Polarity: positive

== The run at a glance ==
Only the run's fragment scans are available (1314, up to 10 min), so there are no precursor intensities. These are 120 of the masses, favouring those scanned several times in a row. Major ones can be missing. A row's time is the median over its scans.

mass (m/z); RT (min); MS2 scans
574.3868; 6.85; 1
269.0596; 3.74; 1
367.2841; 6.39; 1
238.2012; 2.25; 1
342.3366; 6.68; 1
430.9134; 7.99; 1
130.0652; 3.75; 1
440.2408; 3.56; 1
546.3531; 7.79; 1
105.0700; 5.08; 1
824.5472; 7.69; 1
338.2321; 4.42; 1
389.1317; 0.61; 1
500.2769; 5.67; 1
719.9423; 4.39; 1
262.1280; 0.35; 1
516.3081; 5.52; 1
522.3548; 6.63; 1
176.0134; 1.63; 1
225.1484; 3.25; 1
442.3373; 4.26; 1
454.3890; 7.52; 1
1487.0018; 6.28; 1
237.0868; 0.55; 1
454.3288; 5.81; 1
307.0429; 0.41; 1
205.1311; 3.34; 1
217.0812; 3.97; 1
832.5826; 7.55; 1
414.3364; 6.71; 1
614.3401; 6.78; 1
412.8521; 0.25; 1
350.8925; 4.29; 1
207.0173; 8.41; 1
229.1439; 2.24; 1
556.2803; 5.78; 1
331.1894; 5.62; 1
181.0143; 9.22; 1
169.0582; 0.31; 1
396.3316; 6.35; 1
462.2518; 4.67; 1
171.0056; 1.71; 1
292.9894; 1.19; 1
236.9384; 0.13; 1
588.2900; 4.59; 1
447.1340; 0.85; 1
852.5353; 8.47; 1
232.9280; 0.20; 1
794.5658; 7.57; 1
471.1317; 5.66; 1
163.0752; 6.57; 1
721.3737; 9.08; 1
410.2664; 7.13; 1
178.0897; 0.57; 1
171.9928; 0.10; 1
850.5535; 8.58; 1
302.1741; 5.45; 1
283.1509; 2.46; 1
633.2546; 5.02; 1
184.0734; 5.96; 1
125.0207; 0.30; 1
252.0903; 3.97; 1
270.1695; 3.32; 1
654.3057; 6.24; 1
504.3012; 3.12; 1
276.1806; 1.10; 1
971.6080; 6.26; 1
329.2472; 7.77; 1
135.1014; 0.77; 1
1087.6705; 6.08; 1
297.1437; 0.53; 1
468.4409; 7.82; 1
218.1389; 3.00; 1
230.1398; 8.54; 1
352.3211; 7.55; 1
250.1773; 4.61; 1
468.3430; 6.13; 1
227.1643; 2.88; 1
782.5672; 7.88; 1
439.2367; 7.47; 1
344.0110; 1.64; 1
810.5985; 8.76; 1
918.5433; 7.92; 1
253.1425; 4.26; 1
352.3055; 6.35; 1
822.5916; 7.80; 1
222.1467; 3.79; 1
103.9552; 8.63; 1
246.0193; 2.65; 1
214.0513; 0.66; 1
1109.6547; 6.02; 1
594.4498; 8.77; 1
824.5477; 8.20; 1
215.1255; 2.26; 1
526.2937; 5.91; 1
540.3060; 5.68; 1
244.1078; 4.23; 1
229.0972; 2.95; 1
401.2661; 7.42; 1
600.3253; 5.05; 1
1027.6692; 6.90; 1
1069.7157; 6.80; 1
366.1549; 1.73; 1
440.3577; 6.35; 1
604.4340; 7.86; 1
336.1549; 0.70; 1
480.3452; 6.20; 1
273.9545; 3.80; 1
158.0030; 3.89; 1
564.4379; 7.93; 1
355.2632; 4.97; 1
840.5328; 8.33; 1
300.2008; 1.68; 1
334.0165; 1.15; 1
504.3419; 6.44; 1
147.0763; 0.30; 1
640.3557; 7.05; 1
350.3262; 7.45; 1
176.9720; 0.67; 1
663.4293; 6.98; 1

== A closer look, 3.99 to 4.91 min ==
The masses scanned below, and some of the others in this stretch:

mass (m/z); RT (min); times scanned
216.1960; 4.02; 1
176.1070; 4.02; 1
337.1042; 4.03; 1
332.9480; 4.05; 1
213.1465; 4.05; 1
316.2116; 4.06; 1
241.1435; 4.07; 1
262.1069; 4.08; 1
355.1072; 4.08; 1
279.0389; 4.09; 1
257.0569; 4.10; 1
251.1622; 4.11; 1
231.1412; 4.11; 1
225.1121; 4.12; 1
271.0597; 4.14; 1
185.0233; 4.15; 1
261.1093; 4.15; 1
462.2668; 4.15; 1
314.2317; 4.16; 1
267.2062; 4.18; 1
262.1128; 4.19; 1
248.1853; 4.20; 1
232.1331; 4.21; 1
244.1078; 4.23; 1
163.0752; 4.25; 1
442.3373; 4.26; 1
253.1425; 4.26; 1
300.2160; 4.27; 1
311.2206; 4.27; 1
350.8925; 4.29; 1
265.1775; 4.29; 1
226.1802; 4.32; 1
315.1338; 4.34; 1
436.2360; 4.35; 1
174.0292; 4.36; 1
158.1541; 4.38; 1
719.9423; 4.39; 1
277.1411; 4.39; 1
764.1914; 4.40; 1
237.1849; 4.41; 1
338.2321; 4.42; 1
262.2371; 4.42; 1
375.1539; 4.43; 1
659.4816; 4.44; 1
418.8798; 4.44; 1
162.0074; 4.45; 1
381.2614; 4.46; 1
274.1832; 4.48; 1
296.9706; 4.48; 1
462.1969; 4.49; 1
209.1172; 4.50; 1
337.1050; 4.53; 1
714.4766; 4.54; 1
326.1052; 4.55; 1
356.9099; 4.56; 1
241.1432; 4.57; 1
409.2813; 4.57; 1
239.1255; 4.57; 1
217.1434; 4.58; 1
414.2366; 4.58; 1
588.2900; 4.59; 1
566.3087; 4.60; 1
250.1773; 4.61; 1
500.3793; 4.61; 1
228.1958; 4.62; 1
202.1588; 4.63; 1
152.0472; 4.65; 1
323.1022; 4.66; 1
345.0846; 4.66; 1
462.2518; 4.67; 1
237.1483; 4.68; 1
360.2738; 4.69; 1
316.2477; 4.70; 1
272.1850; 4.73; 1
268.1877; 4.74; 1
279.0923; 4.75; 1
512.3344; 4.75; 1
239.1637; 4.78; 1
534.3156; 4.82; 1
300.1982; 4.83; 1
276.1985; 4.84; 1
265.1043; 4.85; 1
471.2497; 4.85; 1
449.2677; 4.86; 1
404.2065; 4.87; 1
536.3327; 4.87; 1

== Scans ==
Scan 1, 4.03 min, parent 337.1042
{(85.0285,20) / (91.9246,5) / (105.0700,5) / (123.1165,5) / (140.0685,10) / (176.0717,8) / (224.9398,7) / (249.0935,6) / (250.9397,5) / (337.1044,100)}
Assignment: The ion is C18H18NaO5+. This ion alone may not settle the call.

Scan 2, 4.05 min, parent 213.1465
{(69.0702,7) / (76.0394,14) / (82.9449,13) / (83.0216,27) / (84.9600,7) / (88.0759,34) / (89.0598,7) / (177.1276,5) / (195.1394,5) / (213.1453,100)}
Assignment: By mass alone: 89.0598 C4H9O2+. No formula scored well. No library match.

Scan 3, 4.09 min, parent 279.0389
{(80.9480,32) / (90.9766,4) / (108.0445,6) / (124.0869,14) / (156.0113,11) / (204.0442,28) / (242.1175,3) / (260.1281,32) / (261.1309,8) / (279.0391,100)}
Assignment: By mass alone: 124.0869 C6H10N3+, 108.0445 C6H6NO+. No formula scored well. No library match.

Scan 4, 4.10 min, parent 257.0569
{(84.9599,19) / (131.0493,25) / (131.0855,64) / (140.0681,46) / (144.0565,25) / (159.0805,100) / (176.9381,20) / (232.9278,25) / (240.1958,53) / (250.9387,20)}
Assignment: Mass differences fit H3PO4 to 159.0805. By mass alone: 131.0855 C10H11+. No formula scored well. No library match.

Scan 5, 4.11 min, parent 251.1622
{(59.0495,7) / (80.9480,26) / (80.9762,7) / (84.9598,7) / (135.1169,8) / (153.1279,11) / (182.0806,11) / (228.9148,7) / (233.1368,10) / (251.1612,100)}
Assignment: By mass alone: 153.1279 C10H17O+, 59.0495 C3H7O+. No formula scored well. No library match.

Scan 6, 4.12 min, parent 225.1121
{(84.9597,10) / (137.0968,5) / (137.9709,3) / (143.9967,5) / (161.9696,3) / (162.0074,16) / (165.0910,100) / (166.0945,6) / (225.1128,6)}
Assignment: Tentative composition C12H17O4+. Possibly formed in the source.
Peak formulas, by exact mass: 137.0968 C9H13O+ (C3H4O3 lost); 165.0910 C10H13O2+ (C2H4O2 lost); 225.1128 C12H17O4+ (precursor)

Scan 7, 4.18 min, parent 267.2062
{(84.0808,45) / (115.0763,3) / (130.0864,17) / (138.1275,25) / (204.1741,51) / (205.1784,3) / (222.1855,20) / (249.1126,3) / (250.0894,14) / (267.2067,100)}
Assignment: [M+H]+ of C15H26N2O2; best candidate, uncertain: 2-amino-6-(2-pentylpyrrol-1-yl)hexanoic acid, CCCCCc1cccn1CCCCC(N)C(=O)O. Likely class: Carboxylic acids and derivatives.
Ranked candidates for C15H26N2O2 [M+H]+: 2-amino-6-(2-pentylpyrrol-1-yl)hexanoic acid, CCCCCc1cccn1CCCCC(N)C(=O)O, p=0.63; CCCC=CCC=CC=NCCCCC(N)C(=O)O (in silico), p=0.03; not listed, p=0.34
Peak formulas, by exact mass: 84.0808 C5H10N+; 115.0763 C6H11O2+; 130.0864 C6H12NO2+; 138.1275 C9H16N+; 204.1741 C14H22N+ (CH5NO2 lost); 222.1855 C14H24NO+ (CH3NO lost); 267.2067 C15H27N2O2+ (precursor)

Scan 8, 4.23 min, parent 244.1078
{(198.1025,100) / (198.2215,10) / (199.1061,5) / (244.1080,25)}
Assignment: Ion C13H14N3O2+, likely [M+H]+ of C13H13N3O2; structure open.
Peak formulas, by exact mass: 198.1025 C12H12N3+ (CH2O2 lost); 244.1080 C13H14N3O2+ (precursor)

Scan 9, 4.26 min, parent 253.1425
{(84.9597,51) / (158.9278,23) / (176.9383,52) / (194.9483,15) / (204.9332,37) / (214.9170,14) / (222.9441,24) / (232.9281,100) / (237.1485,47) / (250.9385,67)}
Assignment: Tentative composition C14H21O4+. A better scan would help confirm this. Some main peaks are unassigned, so the spectrum may be mixed.

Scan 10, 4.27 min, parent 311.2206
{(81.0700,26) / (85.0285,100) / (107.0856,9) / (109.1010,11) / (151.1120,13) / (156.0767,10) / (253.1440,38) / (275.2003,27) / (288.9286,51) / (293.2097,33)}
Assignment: Ion C18H31O4+, likely [M+H-H2O]+ of C18H32O5; structure open. A better scan would help confirm this.
Peak formulas, by exact mass: 81.0700 C6H9+; 85.0285 C4H5O2+; 107.0856 C8H11+; 109.1010 C8H13+; 151.1120 C10H15O+; 253.1440 C14H21O4+ (C4H10 lost); 275.2003 C18H27O2+ (2 H2O lost)

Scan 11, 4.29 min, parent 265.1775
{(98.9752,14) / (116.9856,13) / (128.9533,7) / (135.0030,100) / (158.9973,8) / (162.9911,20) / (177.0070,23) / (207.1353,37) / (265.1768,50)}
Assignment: Tentative composition C19H22N+. The selected precursor is its M+1 isotope peak.

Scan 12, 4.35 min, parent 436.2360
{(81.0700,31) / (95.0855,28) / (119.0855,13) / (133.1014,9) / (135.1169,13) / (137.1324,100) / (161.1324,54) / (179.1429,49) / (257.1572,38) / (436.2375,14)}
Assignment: Formula candidates: C20H38NO7S+ 0.61. The first would be C20H37NO7S as [M+H]+. Assuming C20H38NO7S+: assigned ions: 257.1572 C14H25O2S+, 179.1429 C12H19O+, 161.1324 C12H17+, 137.1324 C10H17+, 135.1169 C10H15+, 133.1014 C10H13+, 119.0855 C9H11+, 95.0855 C7H11+, 81.0700 C6H9+. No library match.

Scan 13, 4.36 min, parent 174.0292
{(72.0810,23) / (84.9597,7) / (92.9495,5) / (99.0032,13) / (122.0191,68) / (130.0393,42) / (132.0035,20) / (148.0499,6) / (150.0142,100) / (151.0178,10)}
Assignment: Mass differences fit CO2 to 130.0393. No formula scored well. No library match.

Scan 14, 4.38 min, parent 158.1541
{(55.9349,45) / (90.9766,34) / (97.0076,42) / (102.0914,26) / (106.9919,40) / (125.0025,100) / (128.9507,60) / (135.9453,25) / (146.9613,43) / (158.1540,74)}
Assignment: Tentative composition C9H20NO+. A better scan would help confirm this. Some main peaks are unassigned, so the spectrum may be mixed.

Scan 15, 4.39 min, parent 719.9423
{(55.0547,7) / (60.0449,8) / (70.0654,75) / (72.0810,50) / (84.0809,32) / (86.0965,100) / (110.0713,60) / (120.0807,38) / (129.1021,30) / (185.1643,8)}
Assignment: By mass alone: 129.1021 C6H13N2O+, 120.0807 C8H10N+, 110.0713 C5H8N3+, 86.0965 C5H12N+, 84.0809 C5H10N+, 72.0810 C4H10N+, 70.0654 C4H8N+, 60.0449 C2H6NO+, 55.0547 C4H7+. No formula scored well. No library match.

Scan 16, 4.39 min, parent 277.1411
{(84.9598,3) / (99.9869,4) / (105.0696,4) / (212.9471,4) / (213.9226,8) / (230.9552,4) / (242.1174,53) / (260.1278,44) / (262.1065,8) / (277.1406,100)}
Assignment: The ion is C14H22NaO4+. This ion alone may not settle the call.

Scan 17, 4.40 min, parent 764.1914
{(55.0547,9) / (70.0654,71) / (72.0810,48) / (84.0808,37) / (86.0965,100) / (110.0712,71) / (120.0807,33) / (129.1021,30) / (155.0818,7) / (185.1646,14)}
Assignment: By mass alone: 155.0818 C7H11N2O2+, 129.1021 C6H13N2O+, 120.0807 C8H10N+, 110.0712 C5H8N3+, 86.0965 C5H12N+, 84.0808 C5H10N+, 72.0810 C4H10N+, 70.0654 C4H8N+, 55.0547 C4H7+. No formula scored well. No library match.

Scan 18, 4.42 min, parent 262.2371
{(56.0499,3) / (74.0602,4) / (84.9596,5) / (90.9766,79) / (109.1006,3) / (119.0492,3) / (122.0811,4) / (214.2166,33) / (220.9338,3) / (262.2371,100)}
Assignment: The ion is C14H32NO3+.

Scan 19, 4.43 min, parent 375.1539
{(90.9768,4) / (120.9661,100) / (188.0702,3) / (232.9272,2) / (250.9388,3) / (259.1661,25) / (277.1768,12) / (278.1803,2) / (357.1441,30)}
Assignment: Mass differences fit H2O to 357.1441, H3PO4 to 277.1768. No formula scored well. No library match.

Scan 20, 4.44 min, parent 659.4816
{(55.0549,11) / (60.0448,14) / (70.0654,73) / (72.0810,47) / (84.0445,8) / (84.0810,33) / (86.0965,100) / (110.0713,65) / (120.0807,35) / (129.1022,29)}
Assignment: By mass alone: 129.1022 C6H13N2O+, 120.0807 C8H10N+, 110.0713 C5H8N3+, 86.0965 C5H12N+, 84.0810 C5H10N+, 84.0445 C4H6NO+, 72.0810 C4H10N+, 70.0654 C4H8N+, 60.0448 C2H6NO+. No formula scored well. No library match.

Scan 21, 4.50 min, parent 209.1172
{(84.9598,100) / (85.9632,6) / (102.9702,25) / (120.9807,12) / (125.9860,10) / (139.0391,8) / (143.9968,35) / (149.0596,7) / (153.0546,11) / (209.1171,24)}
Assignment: Tentative composition C12H17O3+. This ion alone may not settle the call. Some main peaks are unassigned, so the spectrum may be mixed.

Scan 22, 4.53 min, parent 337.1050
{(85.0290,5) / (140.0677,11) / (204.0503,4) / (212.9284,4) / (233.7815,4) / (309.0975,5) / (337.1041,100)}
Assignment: Tentative composition C18H18NaO5+. A better scan would help confirm this.

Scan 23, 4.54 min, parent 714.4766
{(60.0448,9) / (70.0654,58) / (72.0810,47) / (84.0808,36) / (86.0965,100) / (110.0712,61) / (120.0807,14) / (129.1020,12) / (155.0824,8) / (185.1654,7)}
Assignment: By mass alone: 129.1020 C6H13N2O+, 120.0807 C8H10N+, 110.0712 C5H8N3+, 86.0965 C5H12N+, 84.0808 C5H10N+, 72.0810 C4H10N+, 70.0654 C4H8N+, 60.0448 C2H6NO+. No formula scored well. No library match.

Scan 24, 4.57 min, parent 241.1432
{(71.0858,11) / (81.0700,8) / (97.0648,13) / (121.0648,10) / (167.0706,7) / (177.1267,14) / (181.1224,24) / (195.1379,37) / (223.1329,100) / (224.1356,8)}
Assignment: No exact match. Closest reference: 3,4-Dimethyl-5-pentyl-2-furanpropanoic acid, CCCCCc1oc(CCC(=O)O)c(C)c1C ([M+H]+ 239.1642), shifted by +1.9793 (+O -CH2). Formula C13H20O4, [M+H]+. The link is tentative.
Peak formulas, by exact mass: 71.0858 C5H11+; 81.0700 C6H9+; 97.0648 C6H9O+; 121.0648 C8H9O+; 167.0706 C9H11O3+ (C4H10O lost); 177.1267 C12H17O+ (CH2O2 + H2O lost); 195.1379 C12H19O2+ (CH2O2 lost); 223.1329 C13H19O3+ (H2O lost)

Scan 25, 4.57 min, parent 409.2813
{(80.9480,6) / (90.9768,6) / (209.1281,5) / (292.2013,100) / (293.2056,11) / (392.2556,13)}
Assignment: Mass differences fit NH3 to 392.2556. Formula candidates: C21H37N4O4+ 0.73. The first would be C21H36N4O4 as [M+H]+. Assuming C21H37N4O4+: assigned product ions: 392.2556 C21H34N3O4+, 292.2013 C16H26N3O2+, 209.1281 C11H17N2O2+. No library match.

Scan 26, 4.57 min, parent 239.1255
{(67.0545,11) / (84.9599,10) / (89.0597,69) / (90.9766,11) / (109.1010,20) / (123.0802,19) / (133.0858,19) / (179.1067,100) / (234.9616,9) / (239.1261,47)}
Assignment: [M+Na]+ of C11H20O4; best candidate, uncertain: Dimethyl azelate, COC(=O)CCCCCCCC(=O)OC. Likely class: Fatty Acyls. This ion alone may not settle the call.
Peak formulas, by exact mass: 67.0545 C5H7+; 89.0597 C4H9O2+; 109.1010 C8H13+; 123.0802 C8H11O+; 133.0858 C6H13O3+; 179.1067 C11H15O2+; 239.1261 C11H20NaO4+ (precursor)

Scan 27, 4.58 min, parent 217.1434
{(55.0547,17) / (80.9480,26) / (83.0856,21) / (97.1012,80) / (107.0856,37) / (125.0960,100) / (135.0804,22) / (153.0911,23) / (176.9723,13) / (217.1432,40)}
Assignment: Appears at about the same time as scan 26, and the two masses fit one molecule, C11H20O4, as [M+Na]+ there and [M+H]+ here. Going by this scan only: [M+H]+ of C11H20O4; best candidate, uncertain: azelaic acid monoethyl ester, CCOC(=O)CCCCCCCC(=O)O.
Ranked candidates for C11H20O4 [M+H]+: azelaic acid monoethyl ester, CCOC(=O)CCCCCCCC(=O)O, p=0.53; Undecanedioic acid, O=C(O)CCCCCCCCCC(=O)O, p=0.03; not listed, p=0.44
Peak formulas, by exact mass: 55.0547 C4H7+; 83.0856 C6H11+; 97.1012 C7H13+; 107.0856 C8H11+; 125.0960 C8H13O+ (C3H8O3 lost); 135.0804 C9H11O+; 153.0911 C9H13O2+; 217.1432 C11H21O4+ (precursor)

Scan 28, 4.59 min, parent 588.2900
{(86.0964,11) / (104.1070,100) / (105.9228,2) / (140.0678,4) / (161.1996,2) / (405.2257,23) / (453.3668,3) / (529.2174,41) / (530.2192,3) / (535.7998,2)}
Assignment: Ion C26H48NNaO10P+, likely [M+Na]+ of C26H48NO10P; structure open. This ion alone may not settle the call.
Peak formulas, by exact mass: 86.0964 C5H12N+; 104.1070 C5H14NO+; 529.2174 C23H39NaO10P+ (C3H9N lost)

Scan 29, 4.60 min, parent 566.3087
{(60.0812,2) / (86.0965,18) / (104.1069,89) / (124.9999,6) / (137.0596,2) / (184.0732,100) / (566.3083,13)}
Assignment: Appears at about the same time as scan 28, and together they fit one molecule, C26H48NO10P, as [M+Na]+ there and [M+H]+ here. The ion is then C26H49NO10P+.
Peak formulas, by exact mass: 86.0965 C5H12N+; 104.1069 C5H14NO+; 124.9999 C2H6O4P+; 184.0732 C5H15NO4P+; 566.3083 C26H49NO10P+ (precursor)

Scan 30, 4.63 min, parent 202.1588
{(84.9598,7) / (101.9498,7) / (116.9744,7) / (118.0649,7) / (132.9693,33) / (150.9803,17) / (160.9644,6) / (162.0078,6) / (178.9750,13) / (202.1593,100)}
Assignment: Tentative composition C14H20N+. A better scan would help confirm this.

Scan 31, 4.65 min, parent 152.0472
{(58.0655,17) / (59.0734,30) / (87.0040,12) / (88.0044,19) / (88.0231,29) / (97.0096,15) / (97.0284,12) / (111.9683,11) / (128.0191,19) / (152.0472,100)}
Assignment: Tentative composition C6H11KNO+. This ion alone may not settle the call.

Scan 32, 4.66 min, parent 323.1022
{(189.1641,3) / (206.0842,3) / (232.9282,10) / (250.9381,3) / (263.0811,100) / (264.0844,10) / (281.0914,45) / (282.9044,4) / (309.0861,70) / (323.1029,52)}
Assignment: [M+H]+ of C18H14N2O4; best candidate, uncertain: COC(=O)c1cc2c([nH]c3ccccc32)c(-c2ccc(CO)o2)n1.
Ranked candidates for C18H14N2O4 [M+H]+: COC(=O)c1cc2c([nH]c3ccccc32)c(-c2ccc(CO)o2)n1, p=0.62; not listed, p=0.38
Peak formulas, by exact mass: 263.0811 C16H11N2O2+ (C2H4O2 lost); 281.0914 C16H13N2O3+ (C2H2O lost); 309.0861 C17H13N2O4+ (CH2 lost); 323.1029 C18H15N2O4+ (precursor)

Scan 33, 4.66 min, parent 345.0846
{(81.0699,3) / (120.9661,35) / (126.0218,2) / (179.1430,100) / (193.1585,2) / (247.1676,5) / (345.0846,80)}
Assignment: Comes out with scan 32, and the two masses fit one molecule, C18H14N2O4, as [M+H]+ there and [M+Na]+ here. The ion is then C18H14N2NaO4+.

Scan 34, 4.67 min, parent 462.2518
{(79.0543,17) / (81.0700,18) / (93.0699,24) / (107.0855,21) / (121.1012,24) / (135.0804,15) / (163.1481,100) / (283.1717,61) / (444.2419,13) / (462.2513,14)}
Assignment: Mass differences fit H2O to 444.2419. Formula candidates: C22H40NO7S+ 0.58. The first would be C22H39NO7S as [M+H]+. Assuming C22H40NO7S+: fragment formulas: 444.2419 C22H38NO6S+, 283.1717 C16H27O2S+, 163.1481 C12H19+, 135.0804 C9H11O+, 121.1012 C9H13+, 107.0855 C8H11+, 93.0699 C7H9+, 81.0700 C6H9+, 79.0543 C6H7+. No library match.

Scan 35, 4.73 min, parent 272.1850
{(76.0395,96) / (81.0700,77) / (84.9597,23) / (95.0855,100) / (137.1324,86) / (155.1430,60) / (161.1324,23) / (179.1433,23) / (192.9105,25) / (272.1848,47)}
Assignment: Tentatively the lipid FA 12:1;O amide of glycine (C14H25NO4, [M+H]+).
Peak formulas, by exact mass: 76.0395 C2H6NO2+; 81.0700 C6H9+; 95.0855 C7H11+; 137.1324 C10H17+; 155.1430 C10H19O+; 161.1324 C12H17+; 179.1433 C12H19O+ (C2H7NO3 lost); 272.1848 C14H26NO4+ (precursor)

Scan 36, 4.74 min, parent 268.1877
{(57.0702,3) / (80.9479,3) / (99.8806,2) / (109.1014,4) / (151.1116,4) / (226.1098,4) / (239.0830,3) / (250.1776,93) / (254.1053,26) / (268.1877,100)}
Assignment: Mass differences fit H2O to 250.1776. Formula candidates: C13H27NNaO3+ 0.13. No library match.

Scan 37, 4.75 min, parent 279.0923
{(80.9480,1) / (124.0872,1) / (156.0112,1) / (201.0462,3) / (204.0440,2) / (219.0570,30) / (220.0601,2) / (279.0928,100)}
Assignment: Tentative composition C18H16OP+.

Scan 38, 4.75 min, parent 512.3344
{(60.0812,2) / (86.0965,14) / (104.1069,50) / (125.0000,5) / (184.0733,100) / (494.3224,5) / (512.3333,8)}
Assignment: Tentatively the lipid LPC 16:0;O (C24H50NO8P, [M+H]+).
Peak formulas, by exact mass: 86.0965 C5H12N+; 104.1069 C5H14NO+; 125.0000 C2H6O4P+; 184.0733 C5H15NO4P+; 494.3224 C24H49NO7P+ (H2O lost); 512.3333 C24H51NO8P+ (precursor)

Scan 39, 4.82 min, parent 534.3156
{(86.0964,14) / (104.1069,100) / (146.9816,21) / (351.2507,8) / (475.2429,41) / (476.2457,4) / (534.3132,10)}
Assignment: Elutes with scan 38, and together they fit one molecule, C24H50NO8P, as [M+H]+ there and [M+Na]+ here. Tentatively the lipid LPC 16:0;O (C24H50NO8P, [M+Na]+).
Peak formulas, by exact mass: 86.0964 C5H12N+; 104.1069 C5H14NO+; 146.9816 C2H5NaO4P+; 351.2507 C19H36NaO4+; 475.2429 C21H41NaO8P+ (C3H9N lost); 534.3132 C24H50NNaO8P+ (precursor)

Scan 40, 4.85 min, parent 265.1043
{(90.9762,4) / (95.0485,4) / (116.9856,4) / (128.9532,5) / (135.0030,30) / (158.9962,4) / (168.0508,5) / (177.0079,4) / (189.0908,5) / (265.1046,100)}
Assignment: Tentative composition C12H18NaO5+. This ion alone may not settle the call.

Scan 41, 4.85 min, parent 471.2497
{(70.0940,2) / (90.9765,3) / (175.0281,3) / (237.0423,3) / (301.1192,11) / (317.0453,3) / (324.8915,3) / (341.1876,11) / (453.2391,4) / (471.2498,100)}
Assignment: Tentative composition C21H40N2NaO6S+.
Ranked candidates for C21H40N2O6S [M+Na]+: CCCCCCCC(O)CC(=O)SCCNC(=O)CCNC(=O)C(O)C(C)(C)CO (in silico), p=0.11; not listed, p=0.89
Peak formulas, by exact mass: 301.1192 C11H22N2NaO4S+; 341.1876 C15H30N2NaO3S+; 453.2391 C21H38N2NaO5S+ (H2O lost); 471.2498 C21H40N2NaO6S+ (precursor)

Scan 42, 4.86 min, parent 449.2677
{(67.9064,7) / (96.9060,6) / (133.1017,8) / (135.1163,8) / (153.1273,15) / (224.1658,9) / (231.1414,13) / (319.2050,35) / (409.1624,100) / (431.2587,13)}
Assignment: Tentative composition C21H41N2O6S+. This ion alone may not settle the call. Some main peaks are unassigned, so the spectrum may be mixed.

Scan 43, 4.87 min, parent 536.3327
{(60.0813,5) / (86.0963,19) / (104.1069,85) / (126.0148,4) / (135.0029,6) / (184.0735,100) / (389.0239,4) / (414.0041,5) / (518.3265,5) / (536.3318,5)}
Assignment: Tentatively the lipid LPC 18:2;O (C26H50NO8P, [M+H]+).
Peak formulas, by exact mass: 60.0813 C3H10N+; 86.0963 C5H12N+; 104.1069 C5H14NO+; 184.0735 C5H15NO4P+; 536.3318 C26H51NO8P+ (precursor)

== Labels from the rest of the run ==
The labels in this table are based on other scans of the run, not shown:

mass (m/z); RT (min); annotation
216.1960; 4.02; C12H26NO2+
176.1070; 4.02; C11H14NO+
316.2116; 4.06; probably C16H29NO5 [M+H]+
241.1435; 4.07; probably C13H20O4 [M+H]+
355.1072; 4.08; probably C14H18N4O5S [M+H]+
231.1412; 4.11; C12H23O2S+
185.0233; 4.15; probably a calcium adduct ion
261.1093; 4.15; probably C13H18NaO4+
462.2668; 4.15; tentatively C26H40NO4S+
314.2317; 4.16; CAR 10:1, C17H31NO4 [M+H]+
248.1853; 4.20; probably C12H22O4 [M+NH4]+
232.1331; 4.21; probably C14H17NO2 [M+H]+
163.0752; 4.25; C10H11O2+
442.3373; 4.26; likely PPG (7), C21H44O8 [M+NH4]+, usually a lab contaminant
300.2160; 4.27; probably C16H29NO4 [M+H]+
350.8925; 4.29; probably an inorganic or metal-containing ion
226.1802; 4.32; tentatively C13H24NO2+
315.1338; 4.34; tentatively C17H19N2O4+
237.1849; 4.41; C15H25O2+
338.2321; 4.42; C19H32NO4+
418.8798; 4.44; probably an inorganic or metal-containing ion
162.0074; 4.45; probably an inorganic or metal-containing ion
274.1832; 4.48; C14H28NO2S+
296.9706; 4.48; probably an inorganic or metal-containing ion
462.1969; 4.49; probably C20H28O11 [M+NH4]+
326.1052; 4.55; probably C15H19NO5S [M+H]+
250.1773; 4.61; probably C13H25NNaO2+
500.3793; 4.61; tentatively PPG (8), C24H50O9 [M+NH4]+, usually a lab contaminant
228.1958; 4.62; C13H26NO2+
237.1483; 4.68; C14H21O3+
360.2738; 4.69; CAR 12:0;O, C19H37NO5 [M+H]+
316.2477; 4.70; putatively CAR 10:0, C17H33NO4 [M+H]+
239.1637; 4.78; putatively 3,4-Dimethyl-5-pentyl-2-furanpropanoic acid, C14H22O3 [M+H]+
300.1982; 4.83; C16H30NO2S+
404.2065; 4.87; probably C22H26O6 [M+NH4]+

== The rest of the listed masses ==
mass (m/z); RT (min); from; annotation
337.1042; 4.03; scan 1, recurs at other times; probably C18H18NaO5+ (perhaps background, or a peak's tail)
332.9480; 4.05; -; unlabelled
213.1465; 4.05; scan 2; unlabelled
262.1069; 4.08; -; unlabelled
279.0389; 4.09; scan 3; unlabelled
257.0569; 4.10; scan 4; unlabelled
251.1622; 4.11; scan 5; unlabelled
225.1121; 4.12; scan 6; tentatively C12H17O4+
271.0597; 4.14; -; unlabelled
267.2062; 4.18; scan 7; tentatively 2-amino-6-(2-pentylpyrrol-1-yl)hexanoic acid, C15H26N2O2 [M+H]+
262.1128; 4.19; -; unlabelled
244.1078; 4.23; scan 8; probably C13H13N3O2 [M+H]+
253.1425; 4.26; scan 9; tentatively C14H21O4+ (the spectrum may be mixed)
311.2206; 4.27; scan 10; probably C18H32O5 [M+H-H2O]+
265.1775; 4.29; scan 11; perhaps an isotope peak of C19H22N+
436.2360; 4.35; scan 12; unlabelled
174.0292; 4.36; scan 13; unlabelled
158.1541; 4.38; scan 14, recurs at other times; tentatively C9H20NO+ (the spectrum may be mixed) (perhaps background, or a peak's tail)
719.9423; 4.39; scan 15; unlabelled
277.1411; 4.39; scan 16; probably C14H22NaO4+
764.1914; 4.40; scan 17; unlabelled
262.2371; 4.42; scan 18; probably C14H32NO3+
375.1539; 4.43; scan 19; unlabelled
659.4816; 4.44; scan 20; unlabelled
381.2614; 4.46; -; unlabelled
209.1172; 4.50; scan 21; tentatively C12H17O3+ (the spectrum may be mixed)
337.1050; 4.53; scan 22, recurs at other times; tentatively C18H18NaO5+ (perhaps background, or a peak's tail)
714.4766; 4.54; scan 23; unlabelled
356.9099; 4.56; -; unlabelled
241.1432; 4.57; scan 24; probably C13H20O4 [M+H]+
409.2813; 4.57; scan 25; unlabelled
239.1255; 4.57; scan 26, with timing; tentatively Dimethyl azelate, C11H20O4 [M+Na]+, though it may just be [M+Na]+ of the molecule that gives 217.1434 (tentatively azelaic acid monoethyl ester)
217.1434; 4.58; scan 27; tentatively azelaic acid monoethyl ester, C11H20O4 [M+H]+
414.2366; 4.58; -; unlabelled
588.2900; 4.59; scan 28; probably C26H48NO10P [M+Na]+
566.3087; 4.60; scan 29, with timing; probably [M+H]+ of the molecule that gives 588.2900 (C26H48NO10P)
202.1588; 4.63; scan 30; tentatively C14H20N+
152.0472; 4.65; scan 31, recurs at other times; tentatively C6H11KNO+ (perhaps background, or a peak's tail)
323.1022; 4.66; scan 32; tentatively COC(=O)c1cc2c([nH]c3ccccc32)c(-c2ccc(CO)o2)n1, C18H14N2O4 [M+H]+
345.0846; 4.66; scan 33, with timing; probably [M+Na]+ of the molecule that gives 323.1022 (C18H14N2O4)
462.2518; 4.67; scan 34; unlabelled
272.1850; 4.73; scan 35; tentatively FA 12:1;O amide of glycine, C14H25NO4 [M+H]+
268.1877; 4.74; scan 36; unlabelled
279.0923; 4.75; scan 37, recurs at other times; tentatively C18H16OP+ (perhaps background, or a peak's tail)
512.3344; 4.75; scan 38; tentatively LPC 16:0;O, C24H50NO8P [M+H]+
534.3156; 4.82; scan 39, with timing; probably [M+Na]+ of the molecule that gives 512.3344 (tentatively LPC 16:0;O)
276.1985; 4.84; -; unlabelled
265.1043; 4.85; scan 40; tentatively C12H18NaO5+
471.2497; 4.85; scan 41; tentatively C21H40N2NaO6S+
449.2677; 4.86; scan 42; tentatively C21H41N2O6S+ (the spectrum may be mixed)
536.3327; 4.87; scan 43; tentatively LPC 18:2;O, C26H50NO8P [M+H]+

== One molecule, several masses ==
- At 4.59 min, 2 masses probably come from one molecule, C26H48NO10P: 588.2900 [M+Na]+ and 566.3087 [M+H]+.
- At 4.66 min, 2 masses probably come from one molecule, tentatively COC(=O)c1cc2c([nH]c3ccccc32)c(-c2ccc(CO)o2)n1 (C18H14N2O4): 323.1022 [M+H]+ and 345.0846 [M+Na]+.
- At 4.75 min, 2 masses probably come from one molecule, tentatively LPC 16:0;O (C24H50NO8P): 512.3344 [M+H]+ and 534.3156 [M+Na]+.